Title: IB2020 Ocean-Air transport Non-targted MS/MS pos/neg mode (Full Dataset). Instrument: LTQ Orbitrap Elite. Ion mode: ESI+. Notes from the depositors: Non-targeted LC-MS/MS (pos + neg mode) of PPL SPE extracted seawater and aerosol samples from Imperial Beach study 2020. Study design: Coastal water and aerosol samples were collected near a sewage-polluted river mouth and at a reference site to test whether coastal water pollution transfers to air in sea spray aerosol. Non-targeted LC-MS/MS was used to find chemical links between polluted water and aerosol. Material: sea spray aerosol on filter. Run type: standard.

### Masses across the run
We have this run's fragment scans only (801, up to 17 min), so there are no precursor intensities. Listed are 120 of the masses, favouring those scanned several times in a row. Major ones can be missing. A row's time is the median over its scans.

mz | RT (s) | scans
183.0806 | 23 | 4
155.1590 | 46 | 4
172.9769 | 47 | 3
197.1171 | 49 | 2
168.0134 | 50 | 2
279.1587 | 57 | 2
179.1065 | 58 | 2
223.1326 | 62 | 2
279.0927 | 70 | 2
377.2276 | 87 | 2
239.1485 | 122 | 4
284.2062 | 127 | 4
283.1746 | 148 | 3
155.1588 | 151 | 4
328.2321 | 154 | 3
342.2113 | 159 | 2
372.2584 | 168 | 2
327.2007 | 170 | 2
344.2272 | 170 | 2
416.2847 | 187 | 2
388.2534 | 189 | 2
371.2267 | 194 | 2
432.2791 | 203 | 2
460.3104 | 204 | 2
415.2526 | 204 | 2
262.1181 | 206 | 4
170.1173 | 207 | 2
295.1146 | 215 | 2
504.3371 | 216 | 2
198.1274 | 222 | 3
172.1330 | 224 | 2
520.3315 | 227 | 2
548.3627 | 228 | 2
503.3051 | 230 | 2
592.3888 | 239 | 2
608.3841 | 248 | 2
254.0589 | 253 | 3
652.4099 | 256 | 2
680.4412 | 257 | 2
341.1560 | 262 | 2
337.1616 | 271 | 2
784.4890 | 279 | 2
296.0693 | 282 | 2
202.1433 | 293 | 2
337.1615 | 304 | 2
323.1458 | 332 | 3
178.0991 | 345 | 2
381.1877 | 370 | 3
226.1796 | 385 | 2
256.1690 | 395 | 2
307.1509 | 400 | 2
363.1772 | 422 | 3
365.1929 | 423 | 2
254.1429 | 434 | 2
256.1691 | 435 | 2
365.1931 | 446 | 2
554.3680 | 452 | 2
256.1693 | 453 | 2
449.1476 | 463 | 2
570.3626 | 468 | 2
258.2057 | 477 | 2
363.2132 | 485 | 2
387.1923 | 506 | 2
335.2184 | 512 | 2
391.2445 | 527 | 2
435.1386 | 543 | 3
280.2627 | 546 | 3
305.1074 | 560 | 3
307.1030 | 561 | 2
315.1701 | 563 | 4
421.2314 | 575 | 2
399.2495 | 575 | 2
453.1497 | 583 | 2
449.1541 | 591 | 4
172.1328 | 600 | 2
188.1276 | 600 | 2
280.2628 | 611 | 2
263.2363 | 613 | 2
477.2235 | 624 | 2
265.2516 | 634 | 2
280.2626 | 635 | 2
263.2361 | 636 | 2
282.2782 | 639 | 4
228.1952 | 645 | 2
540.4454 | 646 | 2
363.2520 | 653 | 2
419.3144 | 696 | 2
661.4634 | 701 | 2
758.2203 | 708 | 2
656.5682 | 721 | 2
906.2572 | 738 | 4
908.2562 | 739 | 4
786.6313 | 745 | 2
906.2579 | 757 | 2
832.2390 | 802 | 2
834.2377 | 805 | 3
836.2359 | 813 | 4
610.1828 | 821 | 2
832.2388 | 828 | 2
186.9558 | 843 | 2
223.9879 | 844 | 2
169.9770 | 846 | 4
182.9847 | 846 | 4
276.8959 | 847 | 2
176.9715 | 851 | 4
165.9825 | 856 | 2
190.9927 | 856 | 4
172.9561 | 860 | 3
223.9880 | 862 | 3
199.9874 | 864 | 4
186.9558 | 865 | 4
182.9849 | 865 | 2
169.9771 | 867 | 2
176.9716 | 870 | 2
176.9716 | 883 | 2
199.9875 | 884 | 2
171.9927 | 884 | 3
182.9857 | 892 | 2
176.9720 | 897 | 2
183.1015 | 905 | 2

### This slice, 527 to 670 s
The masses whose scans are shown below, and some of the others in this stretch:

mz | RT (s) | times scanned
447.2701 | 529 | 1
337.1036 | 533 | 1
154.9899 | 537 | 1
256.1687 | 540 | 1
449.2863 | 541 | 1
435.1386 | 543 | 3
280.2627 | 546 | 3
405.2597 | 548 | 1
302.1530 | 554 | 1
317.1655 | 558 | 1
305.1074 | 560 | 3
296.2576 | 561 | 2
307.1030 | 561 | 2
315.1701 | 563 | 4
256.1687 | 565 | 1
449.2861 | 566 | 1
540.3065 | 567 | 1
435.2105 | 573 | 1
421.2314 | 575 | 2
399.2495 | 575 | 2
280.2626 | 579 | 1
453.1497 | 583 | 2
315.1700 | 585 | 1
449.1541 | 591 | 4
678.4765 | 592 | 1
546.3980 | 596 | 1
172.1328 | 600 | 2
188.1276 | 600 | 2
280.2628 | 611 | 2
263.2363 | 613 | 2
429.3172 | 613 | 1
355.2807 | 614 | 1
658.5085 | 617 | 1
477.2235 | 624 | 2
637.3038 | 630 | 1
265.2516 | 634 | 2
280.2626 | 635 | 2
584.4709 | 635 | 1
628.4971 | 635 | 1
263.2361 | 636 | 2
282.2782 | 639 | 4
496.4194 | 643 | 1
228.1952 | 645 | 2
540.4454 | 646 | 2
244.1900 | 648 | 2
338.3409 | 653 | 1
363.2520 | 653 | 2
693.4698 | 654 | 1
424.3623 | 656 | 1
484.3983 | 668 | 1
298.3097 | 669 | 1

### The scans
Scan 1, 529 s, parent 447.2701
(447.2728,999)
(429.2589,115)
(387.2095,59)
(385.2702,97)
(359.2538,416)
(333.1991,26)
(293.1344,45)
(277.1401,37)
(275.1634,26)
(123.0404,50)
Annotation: Losses from the precursor: H2O to 429.2589. Candidate ion formulas, none certain: C24H40NaO6+ 0.32. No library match.

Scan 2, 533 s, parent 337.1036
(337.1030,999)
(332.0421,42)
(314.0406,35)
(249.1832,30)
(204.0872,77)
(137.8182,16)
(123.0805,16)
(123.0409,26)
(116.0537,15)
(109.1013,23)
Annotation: Best ion formula, uncertain: C18H18NaO5+.

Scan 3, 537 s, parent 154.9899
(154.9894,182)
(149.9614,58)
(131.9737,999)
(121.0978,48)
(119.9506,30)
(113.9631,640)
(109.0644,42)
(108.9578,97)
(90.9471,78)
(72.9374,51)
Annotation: Likely inorganic or metal-containing ion.

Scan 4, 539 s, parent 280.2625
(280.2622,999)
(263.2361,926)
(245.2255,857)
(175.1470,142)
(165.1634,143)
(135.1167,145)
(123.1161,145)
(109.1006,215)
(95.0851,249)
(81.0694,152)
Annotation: Probably FA 18:2 amide, C18H33NO, as [M+H]+.
Fragment ions:
- 280.2622 C18H34NO+ precursor
- 263.2361 C18H31O+ (loss of NH3)
- 245.2255 C18H29+ (loss of H2O + NH3)
- 165.1634 C12H21+
- 135.1167 C10H15+
- 123.1161 C9H15+
- 109.1006 C8H13+
- 95.0851 C7H11+
- 81.0694 C6H9+

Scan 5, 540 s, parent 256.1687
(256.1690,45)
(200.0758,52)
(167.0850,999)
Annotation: Best ion formula, uncertain: C17H22NO+. Likely class: Benzene and substituted derivatives. This scan alone may not settle the call.
Fragment ions:
- 256.1690 C17H22NO+ precursor
- 167.0850 C13H11+ (loss of C4H11NO)

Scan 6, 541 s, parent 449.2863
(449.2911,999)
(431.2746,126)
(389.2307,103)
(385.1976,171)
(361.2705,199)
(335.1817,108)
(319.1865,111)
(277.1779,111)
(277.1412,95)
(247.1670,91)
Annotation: Losses from the precursor: H2O to 431.2746. No formula scored well. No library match.

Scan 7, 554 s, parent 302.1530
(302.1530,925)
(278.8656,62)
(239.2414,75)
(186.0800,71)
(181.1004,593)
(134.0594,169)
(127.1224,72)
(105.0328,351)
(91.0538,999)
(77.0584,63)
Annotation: [M+H]+ of C21H19NO, probably N,N-dibenzylbenzamide, O=C(c1ccccc1)N(Cc1ccccc1)Cc1ccccc1. Likely class: Benzene and substituted derivatives.
Fragment ions:
- 302.1530 C21H20NO+ precursor
- 181.1004 C14H13+
- 134.0594 C8H8NO+
- 105.0328 C7H5O+ benzoyl
- 91.0538 C7H7+ benzyl/tropylium
Structure candidates for C21H19NO [M+H]+, most likely first:
- N,N-dibenzylbenzamide, O=C(c1ccccc1)N(Cc1ccccc1)Cc1ccccc1: 72%
- something else: 28%

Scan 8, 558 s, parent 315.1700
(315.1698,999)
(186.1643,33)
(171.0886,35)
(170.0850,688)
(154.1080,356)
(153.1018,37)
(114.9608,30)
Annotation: Low-mass fragments fit 154.1080 C6H12N5+, 153.1018 C8H13N2O+. No formula scored well. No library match.

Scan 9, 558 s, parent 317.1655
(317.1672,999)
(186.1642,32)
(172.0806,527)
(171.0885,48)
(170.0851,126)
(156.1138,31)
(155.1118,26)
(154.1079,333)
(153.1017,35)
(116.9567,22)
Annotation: Low-mass fragments fit 154.1079 C6H12N5+, 153.1017 C8H13N2O+. No formula scored well. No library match.

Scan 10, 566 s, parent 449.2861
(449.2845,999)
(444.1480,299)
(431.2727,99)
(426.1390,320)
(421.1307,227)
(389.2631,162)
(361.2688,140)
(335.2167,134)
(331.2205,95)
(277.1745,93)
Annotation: Best ion formula, uncertain: C24H42NaO6+. This scan alone may not settle the call.

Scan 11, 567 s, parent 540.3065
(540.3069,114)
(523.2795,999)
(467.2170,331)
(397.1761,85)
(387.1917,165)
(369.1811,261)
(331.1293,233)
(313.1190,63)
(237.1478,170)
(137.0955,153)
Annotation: Losses from the precursor: NH3 to 523.2795. Candidate ion formulas, none certain: C28H47NO7P+ 0.81; C25H47N3NaO6S+ 0.09. Assuming C28H47NO7P+: fragments: 523.2795 C28H44O7P+, 467.2170 C24H36O7P+, 397.1761 C20H30O6P+, 387.1917 C19H32O6P+, 369.1811 C19H30O5P+, 331.1293 C15H24O6P+, 313.1190 C15H22O5P+, 237.1478 C14H21O3+, 137.0955 C9H13O+. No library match.

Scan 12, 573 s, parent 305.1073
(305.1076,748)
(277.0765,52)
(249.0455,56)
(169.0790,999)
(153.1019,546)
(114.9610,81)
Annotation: diazinon, CCOP(=S)(OCC)Oc1cc(C)nc(C(C)C)n1; C12H21N2O3PS, [M+H]+. No standard was run. Likely class: Carboxylic acids and derivatives.
Fragment ions:
- 305.1076 C12H22N2O3PS+ precursor
- 277.0765 C10H18N2O3PS+ (loss of C2H4)
- 249.0455 C8H14N2O3PS+ (loss of C4H8)
- 169.0790 C8H13N2S+
- 114.9610 H4O3PS+
Structure candidates for C12H21N2O3PS [M+H]+, most likely first:
- diazinon, CCOP(=S)(OCC)Oc1cc(C)nc(C(C)C)n1: 93%
- something else: 7%

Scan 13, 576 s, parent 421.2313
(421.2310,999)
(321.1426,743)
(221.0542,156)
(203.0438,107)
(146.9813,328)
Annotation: Ion C18H39NaO7P+, likely [M+Na]+ of C18H39O7P; structure open. Likely class: Organic phosphoric acids and derivatives.
Fragment ions:
- 421.2310 C18H39NaO7P+ precursor
- 321.1426 C12H27NaO6P+
- 221.0542 C6H15NaO5P+
- 203.0438 C6H13NaO4P+
- 146.9813 C2H5NaO4P+
Structure candidates for C18H39O7P [M+Na]+, most likely first:
- Tri(butoxyethyl)phosphate, CCCCOCCOP(=O)(OCCOCCCC)OCCOCCCC: 17%
- something else: 83%

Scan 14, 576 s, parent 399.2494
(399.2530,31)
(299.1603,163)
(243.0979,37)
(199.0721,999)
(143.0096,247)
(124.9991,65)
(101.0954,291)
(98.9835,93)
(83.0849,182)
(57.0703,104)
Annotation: Elutes with scan 13, and together they fit one molecule, C18H39O7P, as [M+Na]+ there and [M+H]+ here. [M+H]+, C18H39O7P, CCCCOCCOP(=O)(OCCOCCCC)OCCOCCCC, Tri(butoxyethyl)phosphate [level 2]. Class: Organic acids and derivatives > Organic phosphoric acids and derivatives.
Fragment ions:
- 399.2530 C18H40O7P+ precursor
- 299.1603 C12H28O6P+
- 243.0979 C8H20O6P+
- 199.0721 C6H16O5P+
- 143.0096 C2H8O5P+
- 124.9991 C2H6O4P+
- 101.0954 C6H13O+
- 98.9835 H4O4P+
- 83.0849 C6H11+
- 57.0703 C4H9+

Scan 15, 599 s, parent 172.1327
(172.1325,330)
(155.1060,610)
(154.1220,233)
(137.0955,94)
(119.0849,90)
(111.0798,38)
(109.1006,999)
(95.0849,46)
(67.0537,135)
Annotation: Ion formula C9H18NO2+; adduct and structure open.
Fragment ions:
- 172.1325 C9H18NO2+ precursor
- 155.1060 C9H15O2+ (loss of NH3)
- 154.1220 C9H16NO+ (loss of H2O)
- 137.0955 C9H13O+ (loss of H2O + NH3)
- 119.0849 C9H11+ (loss of 2 H2O + NH3)
- 109.1006 C8H13+ (loss of CH5NO2)
- 95.0849 C7H11+ (loss of C2H7NO2)
- 67.0537 C5H7+

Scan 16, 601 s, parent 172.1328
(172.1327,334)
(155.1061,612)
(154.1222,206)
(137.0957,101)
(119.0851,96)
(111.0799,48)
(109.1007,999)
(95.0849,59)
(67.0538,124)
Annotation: Ion formula C9H18NO2+; adduct and structure open. Likely class: Lactones.
Fragment ions:
- 172.1327 C9H18NO2+ precursor
- 155.1061 C9H15O2+ (loss of NH3)
- 154.1222 C9H16NO+ (loss of H2O)
- 137.0957 C9H13O+ (loss of H2O + NH3)
- 119.0851 C9H11+ (loss of 2 H2O + NH3)
- 111.0799 C7H11O+ (loss of C2H7NO)
- 109.1007 C8H13+ (loss of CH5NO2)
- 95.0849 C7H11+ (loss of C2H7NO2)
- 67.0538 C5H7+

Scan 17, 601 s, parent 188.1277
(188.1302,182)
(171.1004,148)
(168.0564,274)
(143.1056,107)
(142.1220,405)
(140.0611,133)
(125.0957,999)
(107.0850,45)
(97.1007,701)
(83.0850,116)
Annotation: Ion formula C9H18NO3+; adduct and structure open.
Fragment ions:
- 171.1004 C9H15O3+ (loss of NH3)
- 143.1056 C8H15O2+ (loss of CH3NO)
- 125.0957 C8H13O+ (loss of CH5NO2)
- 107.0850 C8H11+
- 97.1007 C7H13+ (loss of C2H5NO3)
- 83.0850 C6H11+

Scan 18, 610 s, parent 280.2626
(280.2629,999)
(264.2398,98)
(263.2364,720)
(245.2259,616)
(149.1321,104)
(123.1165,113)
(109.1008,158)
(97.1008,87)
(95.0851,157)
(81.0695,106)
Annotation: Probably FA 18:2 amide, C18H33NO, as [M+H]+.
Fragment ions:
- 280.2629 C18H34NO+ precursor
- 263.2364 C18H31O+ (loss of NH3)
- 245.2259 C18H29+ (loss of H2O + NH3)
- 149.1321 C11H17+
- 123.1165 C9H15+
- 109.1008 C8H13+
- 97.1008 C7H13+
- 95.0851 C7H11+
- 81.0695 C6H9+

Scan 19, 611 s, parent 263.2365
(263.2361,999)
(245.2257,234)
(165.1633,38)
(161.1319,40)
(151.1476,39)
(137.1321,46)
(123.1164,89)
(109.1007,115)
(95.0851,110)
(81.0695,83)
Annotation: Elutes with scan 18, and the two masses fit one molecule, C18H33NO, as [M+H]+ there and [M+H-NH3]+ here. So this ion is probably C18H31O+.
Fragment ions:
- 263.2361 C18H31O+ precursor
- 245.2257 C18H29+ (loss of H2O)
- 165.1633 C12H21+ (loss of C6H10O)
- 161.1319 C12H17+
- 151.1476 C11H19+
- 137.1321 C10H17+
- 123.1164 C9H15+
- 109.1007 C8H13+
- 95.0851 C7H11+
- 81.0695 C6H9+

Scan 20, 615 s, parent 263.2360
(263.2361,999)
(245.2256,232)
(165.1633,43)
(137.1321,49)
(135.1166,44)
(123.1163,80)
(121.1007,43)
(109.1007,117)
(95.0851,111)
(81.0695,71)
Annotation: Comes out with scan 18, and the two masses fit one molecule, C18H33NO, as [M+H]+ there and [M+H-NH3]+ here. The ion is then C18H31O+.
Fragment ions:
- 263.2361 C18H31O+ precursor
- 245.2256 C18H29+ (loss of H2O)
- 165.1633 C12H21+ (loss of C6H10O)
- 137.1321 C10H17+
- 135.1166 C10H15+
- 123.1163 C9H15+
- 121.1007 C9H13+
- 109.1007 C8H13+
- 95.0851 C7H11+
- 81.0695 C6H9+

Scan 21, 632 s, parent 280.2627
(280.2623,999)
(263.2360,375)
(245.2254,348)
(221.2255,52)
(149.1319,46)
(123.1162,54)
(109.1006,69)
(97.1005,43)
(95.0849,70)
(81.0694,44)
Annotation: Ion formula C18H34NO+; adduct and structure open.
Fragment ions:
- 280.2623 C18H34NO+ precursor
- 263.2360 C18H31O+ (loss of NH3)
- 245.2254 C18H29+ (loss of H2O + NH3)
- 221.2255 C16H29+ (loss of C2H5NO)
- 149.1319 C11H17+
- 123.1162 C9H15+
- 109.1006 C8H13+
- 97.1005 C7H13+
- 95.0849 C7H11+
- 81.0694 C6H9+

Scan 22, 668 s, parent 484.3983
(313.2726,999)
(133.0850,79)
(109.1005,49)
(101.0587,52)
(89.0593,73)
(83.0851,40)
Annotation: Best ion formula, uncertain: C28H54NO5+.
Fragment ions:
- 313.2726 C19H37O3+
- 109.1005 C8H13+
- 101.0587 C5H9O2+
- 83.0851 C6H11+

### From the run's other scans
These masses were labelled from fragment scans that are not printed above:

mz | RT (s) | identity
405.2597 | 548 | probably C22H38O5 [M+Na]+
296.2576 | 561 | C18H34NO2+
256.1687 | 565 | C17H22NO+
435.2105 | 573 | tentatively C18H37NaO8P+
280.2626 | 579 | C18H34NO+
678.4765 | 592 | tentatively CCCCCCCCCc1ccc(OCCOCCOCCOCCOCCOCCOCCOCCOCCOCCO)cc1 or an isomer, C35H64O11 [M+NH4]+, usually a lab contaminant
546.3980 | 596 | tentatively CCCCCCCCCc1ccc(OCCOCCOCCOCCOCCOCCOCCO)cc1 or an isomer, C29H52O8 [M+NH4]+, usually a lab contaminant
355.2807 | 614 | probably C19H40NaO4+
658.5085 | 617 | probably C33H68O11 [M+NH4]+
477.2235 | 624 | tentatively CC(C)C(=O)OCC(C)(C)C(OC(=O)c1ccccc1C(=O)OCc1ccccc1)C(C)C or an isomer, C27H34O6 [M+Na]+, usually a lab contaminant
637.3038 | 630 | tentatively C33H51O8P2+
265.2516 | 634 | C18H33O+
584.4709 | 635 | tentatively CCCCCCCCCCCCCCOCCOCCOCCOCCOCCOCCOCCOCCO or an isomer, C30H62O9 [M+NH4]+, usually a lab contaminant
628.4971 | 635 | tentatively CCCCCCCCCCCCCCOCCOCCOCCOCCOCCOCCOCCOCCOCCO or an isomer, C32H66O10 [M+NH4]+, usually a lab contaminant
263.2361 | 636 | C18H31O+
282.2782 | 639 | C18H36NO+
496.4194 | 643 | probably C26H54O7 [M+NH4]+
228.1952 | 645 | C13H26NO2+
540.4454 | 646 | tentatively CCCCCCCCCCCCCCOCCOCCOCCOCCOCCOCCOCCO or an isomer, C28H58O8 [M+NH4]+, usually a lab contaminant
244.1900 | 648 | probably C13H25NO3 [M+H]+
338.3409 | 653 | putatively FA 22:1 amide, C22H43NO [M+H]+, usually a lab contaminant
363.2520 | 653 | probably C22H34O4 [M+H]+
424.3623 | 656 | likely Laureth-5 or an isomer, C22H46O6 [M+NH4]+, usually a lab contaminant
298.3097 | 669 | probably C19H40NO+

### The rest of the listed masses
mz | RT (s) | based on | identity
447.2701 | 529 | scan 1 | unlabelled
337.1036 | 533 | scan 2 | tentatively C18H18NaO5+
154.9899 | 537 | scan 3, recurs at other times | probably an inorganic or metal-containing ion (perhaps background, or a peak's tail)
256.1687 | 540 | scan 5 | tentatively C17H22NO+
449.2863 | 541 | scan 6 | unlabelled
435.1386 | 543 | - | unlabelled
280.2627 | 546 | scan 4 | likely FA 18:2 amide, C18H33NO [M+H]+
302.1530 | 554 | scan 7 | likely N,N-dibenzylbenzamide, C21H19NO [M+H]+, usually a lab contaminant
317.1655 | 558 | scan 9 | unlabelled
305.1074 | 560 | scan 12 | diazinon, C12H21N2O3PS [M+H]+
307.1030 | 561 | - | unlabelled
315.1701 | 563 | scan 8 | unlabelled
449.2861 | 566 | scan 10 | tentatively C24H42NaO6+
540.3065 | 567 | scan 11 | unlabelled
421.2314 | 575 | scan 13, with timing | probably [M+Na]+ of the molecule that gives 399.2495 (putatively Tri(butoxyethyl)phosphate), usually a lab contaminant
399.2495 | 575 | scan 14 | putatively Tri(butoxyethyl)phosphate, C18H39O7P [M+H]+, usually a lab contaminant
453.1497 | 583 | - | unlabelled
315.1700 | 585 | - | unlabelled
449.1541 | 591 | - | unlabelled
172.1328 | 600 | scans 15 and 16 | C9H18NO2+
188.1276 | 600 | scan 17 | C9H18NO3+
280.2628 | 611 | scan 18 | likely FA 18:2 amide, C18H33NO [M+H]+
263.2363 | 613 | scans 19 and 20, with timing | probably [M+H-NH3]+ of the molecule that gives 280.2628 (likely FA 18:2 amide)
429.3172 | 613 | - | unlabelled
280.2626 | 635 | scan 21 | C18H34NO+
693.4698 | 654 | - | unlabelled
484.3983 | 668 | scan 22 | tentatively C28H54NO5+

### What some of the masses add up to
- At 575 s, 2 masses probably come from one molecule, putatively Tri(butoxyethyl)phosphate (C18H39O7P), usually a lab contaminant: 399.2495 [M+H]+ and 421.2314 [M+Na]+.
- At 611 s, 2 masses probably come from one molecule, likely FA 18:2 amide (C18H33NO): 280.2628 [M+H]+ and 263.2363 [M+H-NH3]+.